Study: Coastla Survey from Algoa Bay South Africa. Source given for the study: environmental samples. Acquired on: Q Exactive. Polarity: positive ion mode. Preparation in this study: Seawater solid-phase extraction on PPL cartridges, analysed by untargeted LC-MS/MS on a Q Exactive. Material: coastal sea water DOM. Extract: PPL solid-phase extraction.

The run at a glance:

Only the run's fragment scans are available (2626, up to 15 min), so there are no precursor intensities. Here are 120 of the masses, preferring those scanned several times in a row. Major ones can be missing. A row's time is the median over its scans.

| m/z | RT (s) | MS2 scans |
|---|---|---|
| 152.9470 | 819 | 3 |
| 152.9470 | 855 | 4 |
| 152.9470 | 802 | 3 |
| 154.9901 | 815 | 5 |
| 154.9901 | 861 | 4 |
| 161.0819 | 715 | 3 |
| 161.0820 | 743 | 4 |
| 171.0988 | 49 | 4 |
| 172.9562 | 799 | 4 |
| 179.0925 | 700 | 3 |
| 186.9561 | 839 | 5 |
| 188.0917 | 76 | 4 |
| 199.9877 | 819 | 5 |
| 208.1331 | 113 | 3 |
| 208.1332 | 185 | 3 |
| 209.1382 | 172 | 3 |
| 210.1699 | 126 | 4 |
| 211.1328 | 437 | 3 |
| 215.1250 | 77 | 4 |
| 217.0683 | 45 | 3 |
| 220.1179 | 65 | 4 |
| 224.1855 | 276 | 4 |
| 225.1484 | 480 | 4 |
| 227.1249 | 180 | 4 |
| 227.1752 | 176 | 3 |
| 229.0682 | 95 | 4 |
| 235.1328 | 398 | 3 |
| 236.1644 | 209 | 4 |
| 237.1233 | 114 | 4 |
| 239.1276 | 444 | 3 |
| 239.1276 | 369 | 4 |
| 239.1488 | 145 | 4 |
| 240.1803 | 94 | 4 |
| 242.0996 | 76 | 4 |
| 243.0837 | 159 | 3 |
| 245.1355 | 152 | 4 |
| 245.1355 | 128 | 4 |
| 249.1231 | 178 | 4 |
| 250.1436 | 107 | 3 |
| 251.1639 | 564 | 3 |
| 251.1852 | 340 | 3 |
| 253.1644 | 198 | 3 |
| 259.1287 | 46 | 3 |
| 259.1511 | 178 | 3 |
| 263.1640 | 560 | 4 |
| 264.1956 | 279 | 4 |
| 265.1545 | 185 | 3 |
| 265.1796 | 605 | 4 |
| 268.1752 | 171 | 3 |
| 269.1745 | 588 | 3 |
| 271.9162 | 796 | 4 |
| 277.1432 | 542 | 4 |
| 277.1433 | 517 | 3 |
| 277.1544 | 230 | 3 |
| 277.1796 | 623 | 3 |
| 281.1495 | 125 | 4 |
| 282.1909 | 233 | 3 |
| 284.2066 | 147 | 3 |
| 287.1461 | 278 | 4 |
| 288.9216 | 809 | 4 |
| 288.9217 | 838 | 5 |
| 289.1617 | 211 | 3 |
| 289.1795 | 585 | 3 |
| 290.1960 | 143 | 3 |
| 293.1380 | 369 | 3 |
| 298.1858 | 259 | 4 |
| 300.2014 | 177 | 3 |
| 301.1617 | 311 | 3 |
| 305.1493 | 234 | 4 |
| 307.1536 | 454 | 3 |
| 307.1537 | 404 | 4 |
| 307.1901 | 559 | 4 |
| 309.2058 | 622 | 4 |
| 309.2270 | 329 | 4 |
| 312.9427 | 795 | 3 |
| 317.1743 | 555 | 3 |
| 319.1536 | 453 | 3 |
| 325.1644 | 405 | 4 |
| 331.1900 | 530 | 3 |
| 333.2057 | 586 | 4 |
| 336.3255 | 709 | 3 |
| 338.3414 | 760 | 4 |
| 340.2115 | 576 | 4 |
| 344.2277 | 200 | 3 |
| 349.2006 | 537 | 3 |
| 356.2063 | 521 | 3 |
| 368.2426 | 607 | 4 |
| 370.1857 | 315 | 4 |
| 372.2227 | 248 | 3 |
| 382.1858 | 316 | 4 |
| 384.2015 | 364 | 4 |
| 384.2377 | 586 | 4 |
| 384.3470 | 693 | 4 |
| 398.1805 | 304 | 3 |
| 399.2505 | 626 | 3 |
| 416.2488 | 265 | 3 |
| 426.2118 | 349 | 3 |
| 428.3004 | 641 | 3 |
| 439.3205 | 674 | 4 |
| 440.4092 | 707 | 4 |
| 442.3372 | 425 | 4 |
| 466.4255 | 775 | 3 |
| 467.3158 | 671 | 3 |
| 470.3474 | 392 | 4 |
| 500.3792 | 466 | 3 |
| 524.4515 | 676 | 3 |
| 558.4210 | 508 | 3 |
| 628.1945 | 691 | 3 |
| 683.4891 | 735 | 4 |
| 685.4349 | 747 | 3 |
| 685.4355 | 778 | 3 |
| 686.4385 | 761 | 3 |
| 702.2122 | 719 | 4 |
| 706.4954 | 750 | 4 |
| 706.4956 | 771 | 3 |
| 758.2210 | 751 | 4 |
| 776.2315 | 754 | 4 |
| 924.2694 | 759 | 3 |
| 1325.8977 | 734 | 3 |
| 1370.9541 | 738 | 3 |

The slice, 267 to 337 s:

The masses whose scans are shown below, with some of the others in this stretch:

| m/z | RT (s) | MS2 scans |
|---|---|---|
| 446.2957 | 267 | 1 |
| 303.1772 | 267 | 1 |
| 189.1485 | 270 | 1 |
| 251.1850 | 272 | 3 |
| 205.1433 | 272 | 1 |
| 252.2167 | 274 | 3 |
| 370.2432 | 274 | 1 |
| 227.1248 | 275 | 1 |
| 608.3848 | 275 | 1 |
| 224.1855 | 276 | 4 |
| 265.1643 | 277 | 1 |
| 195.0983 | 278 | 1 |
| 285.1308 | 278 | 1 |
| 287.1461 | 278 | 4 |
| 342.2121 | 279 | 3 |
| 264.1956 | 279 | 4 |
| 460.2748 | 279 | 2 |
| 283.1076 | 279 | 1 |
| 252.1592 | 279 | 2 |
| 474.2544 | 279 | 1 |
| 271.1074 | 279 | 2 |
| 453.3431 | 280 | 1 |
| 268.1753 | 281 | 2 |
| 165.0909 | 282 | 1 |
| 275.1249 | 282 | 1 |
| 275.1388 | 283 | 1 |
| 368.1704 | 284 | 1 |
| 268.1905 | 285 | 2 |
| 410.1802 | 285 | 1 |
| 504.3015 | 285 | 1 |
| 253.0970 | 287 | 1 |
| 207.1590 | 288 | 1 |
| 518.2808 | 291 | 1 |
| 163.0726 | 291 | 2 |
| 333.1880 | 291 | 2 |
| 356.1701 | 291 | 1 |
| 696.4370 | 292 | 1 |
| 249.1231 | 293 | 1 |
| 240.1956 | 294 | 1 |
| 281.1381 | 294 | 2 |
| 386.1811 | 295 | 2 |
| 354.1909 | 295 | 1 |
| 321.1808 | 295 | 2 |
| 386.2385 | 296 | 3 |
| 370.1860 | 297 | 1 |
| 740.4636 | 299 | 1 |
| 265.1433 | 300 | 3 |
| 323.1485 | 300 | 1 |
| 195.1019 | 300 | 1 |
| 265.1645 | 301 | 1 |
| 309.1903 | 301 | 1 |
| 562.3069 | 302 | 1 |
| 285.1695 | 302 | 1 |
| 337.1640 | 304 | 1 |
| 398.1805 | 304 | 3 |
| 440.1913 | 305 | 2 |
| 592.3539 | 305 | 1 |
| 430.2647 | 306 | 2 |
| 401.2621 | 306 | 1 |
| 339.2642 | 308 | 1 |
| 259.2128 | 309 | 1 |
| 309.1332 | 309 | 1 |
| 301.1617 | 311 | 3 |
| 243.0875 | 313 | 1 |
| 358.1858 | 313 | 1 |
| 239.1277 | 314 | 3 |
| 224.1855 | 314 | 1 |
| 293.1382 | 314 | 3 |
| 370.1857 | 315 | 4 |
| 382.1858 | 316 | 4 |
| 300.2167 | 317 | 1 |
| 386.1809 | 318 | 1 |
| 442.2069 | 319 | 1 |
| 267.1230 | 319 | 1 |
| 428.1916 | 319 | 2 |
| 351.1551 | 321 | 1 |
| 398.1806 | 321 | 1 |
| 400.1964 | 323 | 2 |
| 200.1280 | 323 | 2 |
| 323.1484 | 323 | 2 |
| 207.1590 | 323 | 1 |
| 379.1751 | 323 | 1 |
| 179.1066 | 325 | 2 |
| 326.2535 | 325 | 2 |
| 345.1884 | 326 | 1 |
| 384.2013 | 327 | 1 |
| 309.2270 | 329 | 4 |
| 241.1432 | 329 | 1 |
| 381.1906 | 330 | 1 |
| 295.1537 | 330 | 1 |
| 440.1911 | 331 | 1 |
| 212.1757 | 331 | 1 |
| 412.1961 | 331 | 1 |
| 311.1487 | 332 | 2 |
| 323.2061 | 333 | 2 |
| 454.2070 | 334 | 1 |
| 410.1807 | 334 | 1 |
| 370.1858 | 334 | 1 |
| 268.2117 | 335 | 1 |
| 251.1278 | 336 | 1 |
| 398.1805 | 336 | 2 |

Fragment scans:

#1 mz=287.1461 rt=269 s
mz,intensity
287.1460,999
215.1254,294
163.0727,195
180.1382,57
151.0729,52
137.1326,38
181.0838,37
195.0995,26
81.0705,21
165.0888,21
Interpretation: C12H24NaO6+; most likely C12H24O6 as [M+Na]+. No structure assigned. Another ion of the same compound would help confirm this.
Assigned peaks: 81.0705: C6H9+ | 137.1326: C10H17+ | 151.0729: C7H12NaO2+ | 165.0888: C8H14NaO2+ | 181.0838: C8H14NaO3+ | 195.0995: C9H16NaO3+ (loss of C3H8O3) | 215.1254: C9H20NaO4+ (loss of C3H4O2) | 287.1460: C12H24NaO6+ (precursor)

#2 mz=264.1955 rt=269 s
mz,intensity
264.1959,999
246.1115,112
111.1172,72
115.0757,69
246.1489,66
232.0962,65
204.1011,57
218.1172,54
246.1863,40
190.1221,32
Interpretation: Ion formula probably C16H26NO2+.

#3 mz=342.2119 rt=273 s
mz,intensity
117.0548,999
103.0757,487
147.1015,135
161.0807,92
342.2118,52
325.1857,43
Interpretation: [M+NH4]+ of C14H28O8; best candidate, uncertain: COCCOCCOCCOCCOCCOCC(=O)OC.
Assigned peaks: 103.0757: C5H11O2+ | 117.0548: C5H9O3+ | 147.1015: C7H15O3+ | 161.0807: C7H13O4+ | 325.1857: C14H29O8+ (loss of NH3) | 342.2118: C14H32NO8+ (precursor)
Chance of each structure for C14H28O8 [M+NH4]+: COCCOCCOCCOCCOCCOCC(=O)OC, p=62% | something else, p=38%

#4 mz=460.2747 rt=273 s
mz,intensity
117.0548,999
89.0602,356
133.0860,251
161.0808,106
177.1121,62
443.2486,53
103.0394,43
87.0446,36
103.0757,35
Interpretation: [M+NH4]+ of C19H38O11, probably COC(=O)COCCOCCOCCOCCOCCOCCOCCOCCO.
Assigned peaks: 89.0602: C4H9O2+ | 103.0394: C4H7O3+ | 117.0548: C5H9O3+ | 161.0808: C7H13O4+ | 177.1121: C8H17O4+ | 443.2486: C19H39O11+ (loss of NH3)
Chance of each structure for C19H38O11 [M+NH4]+: COC(=O)COCCOCCOCCOCCOCCOCCOCCOCCO, p=74% | O=C(O)CCOCCOCCOCCOCCOCCOCCOCCOCCO, p=5% | something else, p=21%

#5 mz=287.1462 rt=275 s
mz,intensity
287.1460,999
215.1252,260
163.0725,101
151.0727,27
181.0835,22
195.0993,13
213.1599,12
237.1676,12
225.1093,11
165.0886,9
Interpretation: C12H24NaO6+; most likely C12H24O6 as [M+Na]+. No structure assigned. A better scan would help confirm this.
Assigned peaks: 151.0727: C7H12NaO2+ | 181.0835: C8H14NaO3+ | 195.0993: C9H16NaO3+ (loss of C3H8O3) | 215.1252: C9H20NaO4+ (loss of C3H4O2) | 225.1093: C10H18NaO4+ (loss of C2H6O2) | 287.1460: C12H24NaO6+ (precursor)
Chance of each structure for C12H24O6 [M+Na]+: 3-[2-[2-(2-propoxyethoxy)ethoxy]ethoxy]propanoic acid, CCCOCCOCCOCCOCCC(=O)O, p=39% | something else, p=61%

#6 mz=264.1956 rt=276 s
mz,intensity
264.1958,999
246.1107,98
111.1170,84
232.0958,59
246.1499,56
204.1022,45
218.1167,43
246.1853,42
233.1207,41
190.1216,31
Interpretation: The ion is C16H26NO2+.

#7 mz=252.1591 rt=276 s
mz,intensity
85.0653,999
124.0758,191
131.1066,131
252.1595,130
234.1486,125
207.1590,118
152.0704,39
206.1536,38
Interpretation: The ion is C14H22NO3+.
Assigned peaks: 85.0653: C5H9O+ | 124.0758: C7H10NO+ | 131.1066: C7H15O2+ | 234.1486: C14H20NO2+ (loss of H2O) | 252.1595: C14H22NO3+ (precursor)

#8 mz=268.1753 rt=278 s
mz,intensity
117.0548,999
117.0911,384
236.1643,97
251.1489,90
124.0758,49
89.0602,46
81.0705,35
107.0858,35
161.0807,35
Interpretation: C11H26NO6+; most likely C11H22O6 as [M+NH4]+. No structure assigned.
Assigned peaks: 89.0602: C4H9O2+ | 117.0548: C5H9O3+ | 117.0911: C6H13O2+ | 251.1489: C11H23O6+ (loss of NH3)

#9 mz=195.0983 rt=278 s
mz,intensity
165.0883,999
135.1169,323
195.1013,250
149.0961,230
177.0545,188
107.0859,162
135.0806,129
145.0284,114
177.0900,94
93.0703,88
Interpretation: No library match. No formula scored well. Precursor loses CH2O to 165.0883.

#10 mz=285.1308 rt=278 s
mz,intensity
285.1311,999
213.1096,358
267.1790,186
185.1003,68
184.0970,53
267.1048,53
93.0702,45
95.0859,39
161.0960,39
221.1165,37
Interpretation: C12H22NaO6+; most likely C12H22O6 as [M+Na]+. No structure assigned. Another ion of the same compound would help confirm this.
Assigned peaks: 93.0702: C7H9+ | 95.0859: C7H11+ | 161.0960: C11H13O+ | 213.1096: C9H18NaO4+ (loss of C3H4O2) | 285.1311: C12H22NaO6+ (precursor)

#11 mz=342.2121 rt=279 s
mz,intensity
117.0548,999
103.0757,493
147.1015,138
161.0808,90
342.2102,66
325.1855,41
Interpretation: [M+NH4]+ of C14H28O8; best candidate, uncertain: COCCOCCOCCOCCOCCOCC(=O)OC.
Assigned peaks: 103.0757: C5H11O2+ | 117.0548: C5H9O3+ | 147.1015: C7H15O3+ | 161.0808: C7H13O4+ | 325.1855: C14H29O8+ (loss of NH3) | 342.2102: C14H32NO8+ (precursor)
Chance of each structure for C14H28O8 [M+NH4]+: COCCOCCOCCOCCOCCOCC(=O)OC, p=62% | something else, p=38%

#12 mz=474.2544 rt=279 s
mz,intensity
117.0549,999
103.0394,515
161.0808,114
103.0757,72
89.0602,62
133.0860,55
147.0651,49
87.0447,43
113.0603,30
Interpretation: [M+NH4]+ of C19H36O12, probably COC(=O)COCCOCCOCCOCCOCCOCCOCCOCC(=O)O.
Assigned peaks: 87.0447: C4H7O2+ | 89.0602: C4H9O2+ | 103.0394: C4H7O3+ | 103.0757: C5H11O2+ | 117.0549: C5H9O3+ | 147.0651: C6H11O4+ | 161.0808: C7H13O4+
Chance of each structure for C19H36O12 [M+NH4]+: COC(=O)COCCOCCOCCOCCOCCOCCOCCOCC(=O)O, p=72% | something else, p=28%

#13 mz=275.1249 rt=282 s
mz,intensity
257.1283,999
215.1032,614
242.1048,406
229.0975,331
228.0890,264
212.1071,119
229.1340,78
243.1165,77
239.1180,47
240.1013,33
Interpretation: The ion is C14H20NaO4+. Another ion of the same compound would help confirm this. Some main peaks are unassigned, so the spectrum may be mixed.

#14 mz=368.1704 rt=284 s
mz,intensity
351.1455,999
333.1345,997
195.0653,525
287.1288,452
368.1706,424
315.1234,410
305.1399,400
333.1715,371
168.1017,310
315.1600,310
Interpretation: The ion is C18H26NO7+.
Assigned peaks: 168.1017: C9H14NO2+ | 195.0653: C10H11O4+ | 287.1288: C17H19O4+ | 315.1234: C18H19O5+ (loss of 2 H2O + NH3) | 333.1345: C18H21O6+ (loss of H2O + NH3) | 368.1706: C18H26NO7+ (precursor)

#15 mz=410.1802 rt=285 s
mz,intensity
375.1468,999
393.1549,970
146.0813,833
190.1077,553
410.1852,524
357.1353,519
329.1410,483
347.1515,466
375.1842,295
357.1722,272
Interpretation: The ion is C20H28NO8+.

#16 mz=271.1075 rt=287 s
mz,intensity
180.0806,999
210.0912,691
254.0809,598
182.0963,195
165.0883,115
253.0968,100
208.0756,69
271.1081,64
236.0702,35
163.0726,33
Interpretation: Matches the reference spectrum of 10,11-Dihydro-10,11-dihydroxycarbamazepine. Formula C15H14N2O3, ion [M+H]+, structure NC(=O)N1c2ccccc2C(O)C(O)c2ccccc21.
Assigned peaks: 180.0806: C13H10N+ (loss of C2H5NO3) | 182.0963: C13H12N+ (loss of C2H3NO3) | 208.0756: C14H10NO+ (loss of CH5NO2) | 210.0912: C14H12NO+ (loss of CH3NO2) | 236.0702: C15H10NO2+ (loss of H2O + NH3) | 253.0968: C15H13N2O2+ (loss of H2O) | 254.0809: C15H12NO3+ (loss of NH3) | 271.1081: C15H15N2O3+ (precursor)

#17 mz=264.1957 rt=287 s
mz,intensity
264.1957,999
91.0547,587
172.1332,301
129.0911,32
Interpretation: C16H26NO2+; most likely C16H26NO2 as [M]+. No structure assigned.
Assigned peaks: 91.0547: C7H7+ | 129.0911: C7H13O2+ | 172.1332: C9H18NO2+ (loss of C7H8) | 264.1957: C16H26NO2+ (precursor)
Chance of each structure: COC(=O)CCCCC[N+](C)(C)Cc1ccccc1 as [M]+ (in silico), p=21% | methyl 6-[benzyl(ethyl)amino]hexanoate, CCN(CCCCCC(=O)OC)Cc1ccccc1 as [M+H]+, p=9% | something else, p=70%

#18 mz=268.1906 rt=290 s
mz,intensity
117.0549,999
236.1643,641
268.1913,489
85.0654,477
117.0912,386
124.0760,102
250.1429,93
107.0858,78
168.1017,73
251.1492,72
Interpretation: The ion is C15H26NO3+.
Assigned peaks: 85.0654: C5H9O+ | 107.0858: C8H11+ | 117.0549: C5H9O3+ | 117.0912: C6H13O2+ | 124.0760: C7H10NO+ | 168.1017: C9H14NO2+ | 236.1643: C14H22NO2+ (loss of CH4O) | 268.1913: C15H26NO3+ (precursor)

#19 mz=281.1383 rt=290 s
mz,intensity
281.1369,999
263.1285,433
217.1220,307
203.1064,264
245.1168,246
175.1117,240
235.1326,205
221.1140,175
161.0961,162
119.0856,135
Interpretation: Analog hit: artemisinin | CC1CCC2C(C)C(=O)OC3OC4(C)CCC1C32OO4 | [M+H-H2O]+ | delta +15.9949 | +O. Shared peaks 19, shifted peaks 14. That gives C15H21O5+. The link is tentative.
Assigned peaks: 119.0856: C9H11+ | 161.0961: C11H13O+ | 175.1117: C12H15O+ | 203.1064: C13H15O2+ (loss of C2H6O3) | 217.1220: C14H17O2+ (loss of CH2O2 + H2O) | 235.1326: C14H19O3+ (loss of CH2O2) | 245.1168: C15H17O3+ (loss of 2 H2O) | 263.1285: C15H19O4+ (loss of H2O) | 281.1369: C15H21O5+ (precursor)

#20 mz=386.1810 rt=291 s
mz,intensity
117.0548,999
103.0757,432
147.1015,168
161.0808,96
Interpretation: C18H28NO8+; most likely C18H24O8 as [M+NH4]+. No structure assigned.
Assigned peaks: 103.0757: C5H11O2+ | 117.0548: C5H9O3+ | 147.1015: C7H15O3+ | 161.0808: C7H13O4+

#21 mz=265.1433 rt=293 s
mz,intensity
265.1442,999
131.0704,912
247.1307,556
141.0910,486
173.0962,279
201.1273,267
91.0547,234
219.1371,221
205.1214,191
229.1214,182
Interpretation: The ion is C15H21O4+.
Assigned peaks: 91.0547: C7H7+ | 131.0704: C6H11O3+ | 141.0910: C8H13O2+ | 173.0962: C12H13O+ (loss of C3H8O3) | 201.1273: C14H17O+ (loss of CH2O2 + H2O) | 265.1442: C15H21O4+ (precursor)

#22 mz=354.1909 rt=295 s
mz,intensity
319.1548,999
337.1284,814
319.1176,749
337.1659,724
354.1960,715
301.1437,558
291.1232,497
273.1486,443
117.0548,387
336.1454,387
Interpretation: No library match. No formula scored well. Precursor loses NH3 to 337.1659, H2O + NH3 to 319.1548. Small ions: 117.0548 C5H9O3+.

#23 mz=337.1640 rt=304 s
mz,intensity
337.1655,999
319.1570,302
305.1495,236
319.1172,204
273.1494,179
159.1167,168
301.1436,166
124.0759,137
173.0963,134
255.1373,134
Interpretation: C18H25O6+; most likely C18H24O6 as [M+H]+. No structure assigned.
Assigned peaks: 159.1167: C12H15+ | 173.0963: C12H13O+ | 255.1373: C17H19O2+ | 273.1494: C17H21O3+ (loss of CH2O2 + H2O) | 301.1436: C18H21O4+ (loss of 2 H2O) | 337.1655: C18H25O6+ (precursor)

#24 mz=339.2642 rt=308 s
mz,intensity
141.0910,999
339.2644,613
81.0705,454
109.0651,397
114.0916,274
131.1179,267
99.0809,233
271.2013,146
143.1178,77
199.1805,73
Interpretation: Ion formula probably C19H35N2O3+.
Assigned peaks: 81.0705: C6H9+ | 99.0809: C6H11O+ | 109.0651: C7H9O+ | 114.0916: C6H12NO+ | 131.1179: C6H15N2O+ | 141.0910: C8H13O2+ | 143.1178: C7H15N2O+ | 199.1805: C11H23N2O+ | 271.2013: C14H27N2O3+ (loss of C5H8) | 339.2644: C19H35N2O3+ (precursor)

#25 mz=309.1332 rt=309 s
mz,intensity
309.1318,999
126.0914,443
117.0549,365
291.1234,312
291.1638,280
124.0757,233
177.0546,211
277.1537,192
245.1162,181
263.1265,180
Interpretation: Ion formula probably C16H21O6+.
Assigned peaks: 117.0549: C5H9O3+ | 177.0546: C10H9O3+ | 291.1234: C16H19O5+ (loss of H2O) | 309.1318: C16H21O6+ (precursor)

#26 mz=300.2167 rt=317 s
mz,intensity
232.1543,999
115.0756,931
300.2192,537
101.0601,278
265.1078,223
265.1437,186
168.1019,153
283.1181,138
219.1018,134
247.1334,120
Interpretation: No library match. Formula candidates: C16H30NO4+ 0.65. Top candidate: [M+H]+ of C16H29NO4. Assuming C16H30NO4+: fragment formulas: 232.1543 C11H22NO4+, 168.1019 C9H14NO2+, 115.0756 C6H11O2+, 101.0601 C5H9O2+. Precursor loses C5H8 to 232.1543.

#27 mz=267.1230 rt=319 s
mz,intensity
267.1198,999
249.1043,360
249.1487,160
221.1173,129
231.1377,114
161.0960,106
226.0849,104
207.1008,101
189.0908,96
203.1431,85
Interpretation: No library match. No formula scored well. Precursor loses CH2O2 to 221.1173.

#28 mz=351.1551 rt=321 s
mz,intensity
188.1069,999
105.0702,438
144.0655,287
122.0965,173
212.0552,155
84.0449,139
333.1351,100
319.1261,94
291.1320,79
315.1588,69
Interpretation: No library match. Formula candidates: C17H23N2O6+ 0.45. Small ions: 144.0655 C6H10NO3+, 122.0965 C8H12N+, 105.0702 C8H9+, 84.0449 C4H6NO+.

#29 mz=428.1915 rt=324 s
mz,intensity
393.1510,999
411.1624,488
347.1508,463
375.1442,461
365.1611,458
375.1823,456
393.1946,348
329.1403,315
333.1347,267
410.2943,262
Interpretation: C20H30NO9+; most likely C20H26O9 as [M+NH4]+. No structure assigned.

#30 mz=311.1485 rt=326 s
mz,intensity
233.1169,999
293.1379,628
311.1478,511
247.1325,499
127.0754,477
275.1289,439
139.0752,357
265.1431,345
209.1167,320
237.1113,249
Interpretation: C16H23O6+; most likely C16H22O6 as [M+H]+. No structure assigned.
Assigned peaks: 127.0754: C7H11O2+ | 139.0752: C8H11O2+ | 209.1167: C12H17O3+ | 233.1169: C14H17O3+ (loss of C2H6O3) | 247.1325: C15H19O3+ (loss of CH2O2 + H2O) | 265.1431: C15H21O4+ (loss of CH2O2) | 275.1289: C16H19O4+ (loss of 2 H2O) | 293.1379: C16H21O5+ (loss of H2O) | 311.1478: C16H23O6+ (precursor)

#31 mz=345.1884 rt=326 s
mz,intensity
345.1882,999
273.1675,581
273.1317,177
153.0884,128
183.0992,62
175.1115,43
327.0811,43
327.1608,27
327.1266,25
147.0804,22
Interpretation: C15H30NaO7+; most likely C15H30O7 as [M+Na]+. No structure assigned. A better scan would help confirm this.
Assigned peaks: 153.0884: C7H14NaO2+ | 175.1115: C12H15O+ | 183.0992: C8H16NaO3+ | 273.1317: C11H22NaO6+ (loss of C4H8O) | 273.1675: C12H26NaO5+ (loss of C3H4O2) | 345.1882: C15H30NaO7+ (precursor)
Chance of each structure for C15H30O7 [M+Na]+: CCCCOCCOCCOCCOCCOCCC(=O)O, p=9% | CC(O)COC(C)COC(C)COC(C)COCCC(=O)O, p=9% | CC(O)COC(C)COC(C)COC(C)COC(C)C(=O)O (in silico), p=6% | something else, p=76%

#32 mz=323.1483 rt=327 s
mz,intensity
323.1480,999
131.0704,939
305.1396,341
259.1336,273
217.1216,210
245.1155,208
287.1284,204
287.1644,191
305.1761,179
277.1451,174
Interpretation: C17H23O6+; most likely C17H22O6 as [M+H]+. No structure assigned.
Assigned peaks: 131.0704: C6H11O3+ | 217.1216: C14H17O2+ | 259.1336: C16H19O3+ (loss of CH2O2 + H2O) | 287.1284: C17H19O4+ (loss of 2 H2O) | 305.1396: C17H21O5+ (loss of H2O) | 323.1480: C17H23O6+ (precursor)

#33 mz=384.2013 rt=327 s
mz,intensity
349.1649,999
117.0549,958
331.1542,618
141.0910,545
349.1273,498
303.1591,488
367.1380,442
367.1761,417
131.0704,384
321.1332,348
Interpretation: C19H30NO7+; most likely C19H26O7 as [M+NH4]+. No structure assigned.
Assigned peaks: 117.0549: C5H9O3+ | 131.0704: C6H11O3+ | 141.0910: C8H13O2+ | 303.1591: C18H23O4+ | 321.1332: C17H21O6+ | 331.1542: C19H23O5+ (loss of 2 H2O + NH3) | 349.1649: C19H25O6+ (loss of H2O + NH3) | 367.1761: C19H27O7+ (loss of NH3)

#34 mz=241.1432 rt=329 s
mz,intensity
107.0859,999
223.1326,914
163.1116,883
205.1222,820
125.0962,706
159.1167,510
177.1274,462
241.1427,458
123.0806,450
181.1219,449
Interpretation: C13H21O4+; most likely C13H20O4 as [M+H]+. No structure assigned.
Assigned peaks: 107.0859: C8H11+ | 123.0806: C8H11O+ | 125.0962: C8H13O+ | 159.1167: C12H15+ | 163.1116: C11H15O+ (loss of C2H6O3) | 177.1274: C12H17O+ (loss of CH2O2 + H2O) | 181.1219: C11H17O2+ (loss of C2H4O2) | 205.1222: C13H17O2+ (loss of 2 H2O) | 223.1326: C13H19O3+ (loss of H2O) | 241.1427: C13H21O4+ (precursor)

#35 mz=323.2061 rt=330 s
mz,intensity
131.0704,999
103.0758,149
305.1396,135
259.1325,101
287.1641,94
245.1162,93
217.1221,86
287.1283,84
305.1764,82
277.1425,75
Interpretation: Ion formula probably C15H31O7+.
Assigned peaks: 103.0758: C5H11O2+ | 131.0704: C6H11O3+

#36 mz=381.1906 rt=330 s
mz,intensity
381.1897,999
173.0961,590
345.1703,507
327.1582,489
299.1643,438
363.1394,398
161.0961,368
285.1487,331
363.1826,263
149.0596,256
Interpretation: C20H29O7+; most likely C20H28O7 as [M+H]+. No structure assigned.
Assigned peaks: 149.0596: C9H9O2+ | 161.0961: C11H13O+ | 173.0961: C12H13O+ | 285.1487: C18H21O3+ | 299.1643: C19H23O3+ | 345.1703: C20H25O5+ (loss of 2 H2O) | 381.1897: C20H29O7+ (precursor)

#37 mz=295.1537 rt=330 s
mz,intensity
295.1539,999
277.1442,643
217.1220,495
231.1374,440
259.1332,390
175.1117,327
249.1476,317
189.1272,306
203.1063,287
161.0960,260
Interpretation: C16H23O5+; most likely C16H22O5 as [M+H]+. No structure assigned.
Assigned peaks: 161.0960: C11H13O+ | 175.1117: C12H15O+ | 189.1272: C13H17O+ | 203.1063: C13H15O2+ (loss of C3H8O3) | 217.1220: C14H17O2+ (loss of C2H6O3) | 231.1374: C15H19O2+ (loss of CH2O2 + H2O) | 259.1332: C16H19O3+ (loss of 2 H2O) | 277.1442: C16H21O4+ (loss of H2O) | 295.1539: C16H23O5+ (precursor)

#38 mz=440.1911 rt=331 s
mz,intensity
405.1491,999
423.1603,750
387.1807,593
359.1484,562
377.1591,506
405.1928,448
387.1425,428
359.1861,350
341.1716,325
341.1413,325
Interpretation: C21H30NO9+; most likely C21H26O9 as [M+NH4]+. No structure assigned.
Assigned peaks: 359.1484: C20H23O6+ | 377.1591: C20H25O7+ (loss of CH5NO2)

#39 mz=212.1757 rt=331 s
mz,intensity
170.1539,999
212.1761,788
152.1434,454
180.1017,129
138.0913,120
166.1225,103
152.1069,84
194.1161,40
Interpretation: Ion formula probably C11H22N3O+.
Assigned peaks: 138.0913: C8H12NO+ (loss of C3H10N2) | 152.1069: C9H14NO+ (loss of C2H8N2) | 152.1434: C10H18N+ (loss of CH4N2O) | 166.1225: C10H16NO+ (loss of CH6N2) | 170.1539: C10H20NO+ (loss of CH2N2) | 212.1761: C11H22N3O+ (precursor)

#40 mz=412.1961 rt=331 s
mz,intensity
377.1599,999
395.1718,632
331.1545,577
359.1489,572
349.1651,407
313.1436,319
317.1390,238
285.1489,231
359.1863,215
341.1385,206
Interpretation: C20H30NO8+; most likely C20H26O8 as [M+NH4]+. No structure assigned.
Assigned peaks: 285.1489: C18H21O3+ | 313.1436: C19H21O4+ | 317.1390: C18H21O5+ | 331.1545: C19H23O5+ | 341.1385: C20H21O5+ | 349.1651: C19H25O6+ (loss of CH5NO2) | 359.1489: C20H23O6+ (loss of 2 H2O + NH3) | 377.1599: C20H25O7+ (loss of H2O + NH3)

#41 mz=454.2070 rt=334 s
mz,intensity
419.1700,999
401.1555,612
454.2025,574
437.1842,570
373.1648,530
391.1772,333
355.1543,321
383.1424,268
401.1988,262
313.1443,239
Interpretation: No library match. No formula scored well. Precursor loses H2O + NH3 to 419.1700.

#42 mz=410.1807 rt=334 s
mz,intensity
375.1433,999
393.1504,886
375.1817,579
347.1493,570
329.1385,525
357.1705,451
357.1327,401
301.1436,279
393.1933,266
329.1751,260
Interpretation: C20H28NO8+; most likely C20H24O8 as [M+NH4]+. No structure assigned.
Assigned peaks: 301.1436: C18H21O4+ | 329.1385: C19H21O5+ | 347.1493: C19H23O6+ (loss of CH5NO2) | 357.1327: C20H21O6+ (loss of 2 H2O + NH3) | 375.1433: C20H23O7+ (loss of H2O + NH3)

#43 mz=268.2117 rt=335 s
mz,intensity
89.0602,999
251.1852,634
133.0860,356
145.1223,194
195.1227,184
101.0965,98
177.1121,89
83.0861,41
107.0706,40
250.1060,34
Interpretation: C12H26O5, seen as [M+NH4]+; assigned to Tetraethyleneglycol monobutyl ether, CCCCOCCOCCOCCOCCO.
Assigned peaks: 83.0861: C6H11+ | 89.0602: C4H9O2+ | 101.0965: C6H13O+ | 107.0706: C4H11O3+ | 145.1223: C8H17O2+ | 195.1227: C8H19O5+ (loss of C4H11N) | 251.1852: C12H27O5+ (loss of NH3)
Chance of each structure for C12H26O5 [M+NH4]+: Tetraethyleneglycol monobutyl ether, CCCCOCCOCCOCCOCCO, p=92% | something else, p=8%

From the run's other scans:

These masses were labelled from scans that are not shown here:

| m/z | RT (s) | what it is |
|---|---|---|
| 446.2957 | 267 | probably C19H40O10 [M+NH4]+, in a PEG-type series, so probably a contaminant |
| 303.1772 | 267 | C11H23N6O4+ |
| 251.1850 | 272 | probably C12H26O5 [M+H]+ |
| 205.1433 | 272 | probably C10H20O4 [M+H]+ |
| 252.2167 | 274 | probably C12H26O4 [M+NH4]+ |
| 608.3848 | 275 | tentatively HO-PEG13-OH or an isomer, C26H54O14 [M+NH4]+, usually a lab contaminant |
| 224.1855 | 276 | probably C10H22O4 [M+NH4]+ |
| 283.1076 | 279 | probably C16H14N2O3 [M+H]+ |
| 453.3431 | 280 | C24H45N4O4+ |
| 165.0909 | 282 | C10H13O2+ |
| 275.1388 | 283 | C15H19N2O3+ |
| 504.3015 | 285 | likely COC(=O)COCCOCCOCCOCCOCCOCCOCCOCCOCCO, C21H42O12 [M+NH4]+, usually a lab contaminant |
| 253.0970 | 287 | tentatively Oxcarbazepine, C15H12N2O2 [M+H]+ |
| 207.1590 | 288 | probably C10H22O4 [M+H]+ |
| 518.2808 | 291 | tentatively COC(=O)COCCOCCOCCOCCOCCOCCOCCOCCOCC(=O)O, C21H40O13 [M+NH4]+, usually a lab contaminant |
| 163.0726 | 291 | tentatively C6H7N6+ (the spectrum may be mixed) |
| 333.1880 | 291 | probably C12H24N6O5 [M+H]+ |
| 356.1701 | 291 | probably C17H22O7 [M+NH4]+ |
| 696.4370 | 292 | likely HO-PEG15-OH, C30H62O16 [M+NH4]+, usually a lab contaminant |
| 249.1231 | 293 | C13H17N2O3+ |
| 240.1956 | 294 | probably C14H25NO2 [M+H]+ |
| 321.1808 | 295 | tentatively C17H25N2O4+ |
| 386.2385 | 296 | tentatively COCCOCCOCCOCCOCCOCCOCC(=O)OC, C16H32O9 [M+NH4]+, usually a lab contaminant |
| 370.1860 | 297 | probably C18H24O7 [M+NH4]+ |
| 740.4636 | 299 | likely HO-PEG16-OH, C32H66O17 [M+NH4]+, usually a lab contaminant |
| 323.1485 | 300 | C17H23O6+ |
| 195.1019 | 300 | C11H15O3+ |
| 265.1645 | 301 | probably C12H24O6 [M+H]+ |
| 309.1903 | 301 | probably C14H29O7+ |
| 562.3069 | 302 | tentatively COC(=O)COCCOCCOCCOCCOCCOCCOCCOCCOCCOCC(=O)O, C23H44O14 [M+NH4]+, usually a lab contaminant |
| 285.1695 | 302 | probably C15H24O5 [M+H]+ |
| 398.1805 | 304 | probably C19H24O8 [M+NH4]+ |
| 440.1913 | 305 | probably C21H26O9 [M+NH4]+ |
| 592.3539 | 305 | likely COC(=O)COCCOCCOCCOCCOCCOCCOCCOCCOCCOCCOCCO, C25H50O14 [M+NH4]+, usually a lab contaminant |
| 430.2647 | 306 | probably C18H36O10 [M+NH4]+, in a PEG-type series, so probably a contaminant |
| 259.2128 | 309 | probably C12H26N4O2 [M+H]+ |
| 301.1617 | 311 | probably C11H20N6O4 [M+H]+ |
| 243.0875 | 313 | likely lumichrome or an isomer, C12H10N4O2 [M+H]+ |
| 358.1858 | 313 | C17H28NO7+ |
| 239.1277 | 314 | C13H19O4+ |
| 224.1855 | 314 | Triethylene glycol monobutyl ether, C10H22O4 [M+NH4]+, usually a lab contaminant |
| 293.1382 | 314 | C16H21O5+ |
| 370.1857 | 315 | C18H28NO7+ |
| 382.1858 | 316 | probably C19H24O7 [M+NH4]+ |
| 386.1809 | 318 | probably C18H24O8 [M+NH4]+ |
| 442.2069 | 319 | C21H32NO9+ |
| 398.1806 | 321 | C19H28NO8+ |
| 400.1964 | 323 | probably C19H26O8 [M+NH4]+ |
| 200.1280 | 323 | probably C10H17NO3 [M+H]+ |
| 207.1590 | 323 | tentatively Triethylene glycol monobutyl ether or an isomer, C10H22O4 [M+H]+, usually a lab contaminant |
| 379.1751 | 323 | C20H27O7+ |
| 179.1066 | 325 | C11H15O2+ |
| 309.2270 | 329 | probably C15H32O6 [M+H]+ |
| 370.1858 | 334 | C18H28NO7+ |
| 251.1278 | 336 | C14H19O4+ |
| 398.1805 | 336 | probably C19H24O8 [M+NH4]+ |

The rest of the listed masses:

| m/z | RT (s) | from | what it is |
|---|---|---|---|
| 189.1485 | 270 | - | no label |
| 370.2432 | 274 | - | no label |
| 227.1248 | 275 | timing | probably [M+Na]+ of the molecule that gives 205.1433 (C10H20O4) |
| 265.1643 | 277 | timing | probably [M+H]+ of the molecule that gives 287.1461 (C12H24O6) |
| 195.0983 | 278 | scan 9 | no label |
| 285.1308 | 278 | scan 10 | probably C12H22O6 [M+Na]+ |
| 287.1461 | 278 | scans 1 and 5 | probably C12H24O6 [M+Na]+ |
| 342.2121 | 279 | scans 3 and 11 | tentatively COCCOCCOCCOCCOCCOCC(=O)OC, C14H28O8 [M+NH4]+, usually a lab contaminant |
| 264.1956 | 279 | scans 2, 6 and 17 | probably C16H26NO2 [M]+ |
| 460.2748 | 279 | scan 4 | likely COC(=O)COCCOCCOCCOCCOCCOCCOCCOCCO, C19H38O11 [M+NH4]+, usually a lab contaminant |
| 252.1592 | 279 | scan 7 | C14H22NO3+ |
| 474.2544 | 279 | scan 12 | likely COC(=O)COCCOCCOCCOCCOCCOCCOCCOCC(=O)O, C19H36O12 [M+NH4]+, usually a lab contaminant |
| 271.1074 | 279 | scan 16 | putatively 10,11-Dihydro-10,11-dihydroxycarbamazepine, C15H14N2O3 [M+H]+ |
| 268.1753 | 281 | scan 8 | probably C11H22O6 [M+NH4]+ |
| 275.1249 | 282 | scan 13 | probably C14H20NaO4+ (the spectrum may be mixed) |
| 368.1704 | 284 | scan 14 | C18H26NO7+ |
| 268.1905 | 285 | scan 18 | C15H26NO3+ |
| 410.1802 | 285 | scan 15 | probably C20H28NO8+ |
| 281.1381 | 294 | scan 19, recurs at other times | C15H21O5+ (perhaps background, or a peak's tail) |
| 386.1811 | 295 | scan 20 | probably C18H24O8 [M+NH4]+ |
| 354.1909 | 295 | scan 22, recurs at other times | no label (perhaps background, or a peak's tail) |
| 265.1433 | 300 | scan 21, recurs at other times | C15H21O4+ (perhaps background, or a peak's tail) |
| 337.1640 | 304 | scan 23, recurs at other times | probably C18H24O6 [M+H]+ (perhaps background, or a peak's tail) |
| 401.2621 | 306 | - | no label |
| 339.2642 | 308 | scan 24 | tentatively C19H35N2O3+ |
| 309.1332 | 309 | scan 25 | tentatively C16H21O6+ |
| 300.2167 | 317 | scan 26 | no label |
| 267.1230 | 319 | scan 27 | no label |
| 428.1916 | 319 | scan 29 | probably C20H26O9 [M+NH4]+ |
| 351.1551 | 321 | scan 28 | no label |
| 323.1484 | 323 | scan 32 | probably C17H22O6 [M+H]+ |
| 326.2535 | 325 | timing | probably [M+NH4]+ of the molecule that gives 309.2270 (C15H32O6) |
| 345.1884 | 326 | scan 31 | probably C15H30O7 [M+Na]+ |
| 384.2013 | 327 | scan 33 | probably C19H26O7 [M+NH4]+ |
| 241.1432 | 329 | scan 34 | probably C13H20O4 [M+H]+ |
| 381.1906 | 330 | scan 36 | probably C20H28O7 [M+H]+ |
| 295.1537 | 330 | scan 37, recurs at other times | probably C16H22O5 [M+H]+ (perhaps background, or a peak's tail) |
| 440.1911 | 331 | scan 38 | probably C21H26O9 [M+NH4]+ |
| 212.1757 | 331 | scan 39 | tentatively C11H22N3O+ |
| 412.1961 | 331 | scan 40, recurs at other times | probably C20H26O8 [M+NH4]+ (perhaps background, or a peak's tail) |
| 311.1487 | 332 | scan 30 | probably C16H22O6 [M+H]+ |
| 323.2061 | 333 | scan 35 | tentatively C15H31O7+ |
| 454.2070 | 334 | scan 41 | no label |
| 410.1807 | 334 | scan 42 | probably C20H24O8 [M+NH4]+ |
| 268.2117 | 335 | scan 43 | Tetraethyleneglycol monobutyl ether, C12H26O5 [M+NH4]+, usually a lab contaminant |

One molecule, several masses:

- At 272 s, 2 masses probably come from one molecule, C10H20O4: 205.1433 [M+H]+ and 227.1248 [M+Na]+.
- At 278 s, 2 masses probably come from one molecule, C12H24O6: 287.1461 [M+Na]+ and 265.1643 [M+H]+.
- At 329 s, 2 masses probably come from one molecule, C15H32O6: 309.2270 [M+H]+ and 326.2535 [M+NH4]+.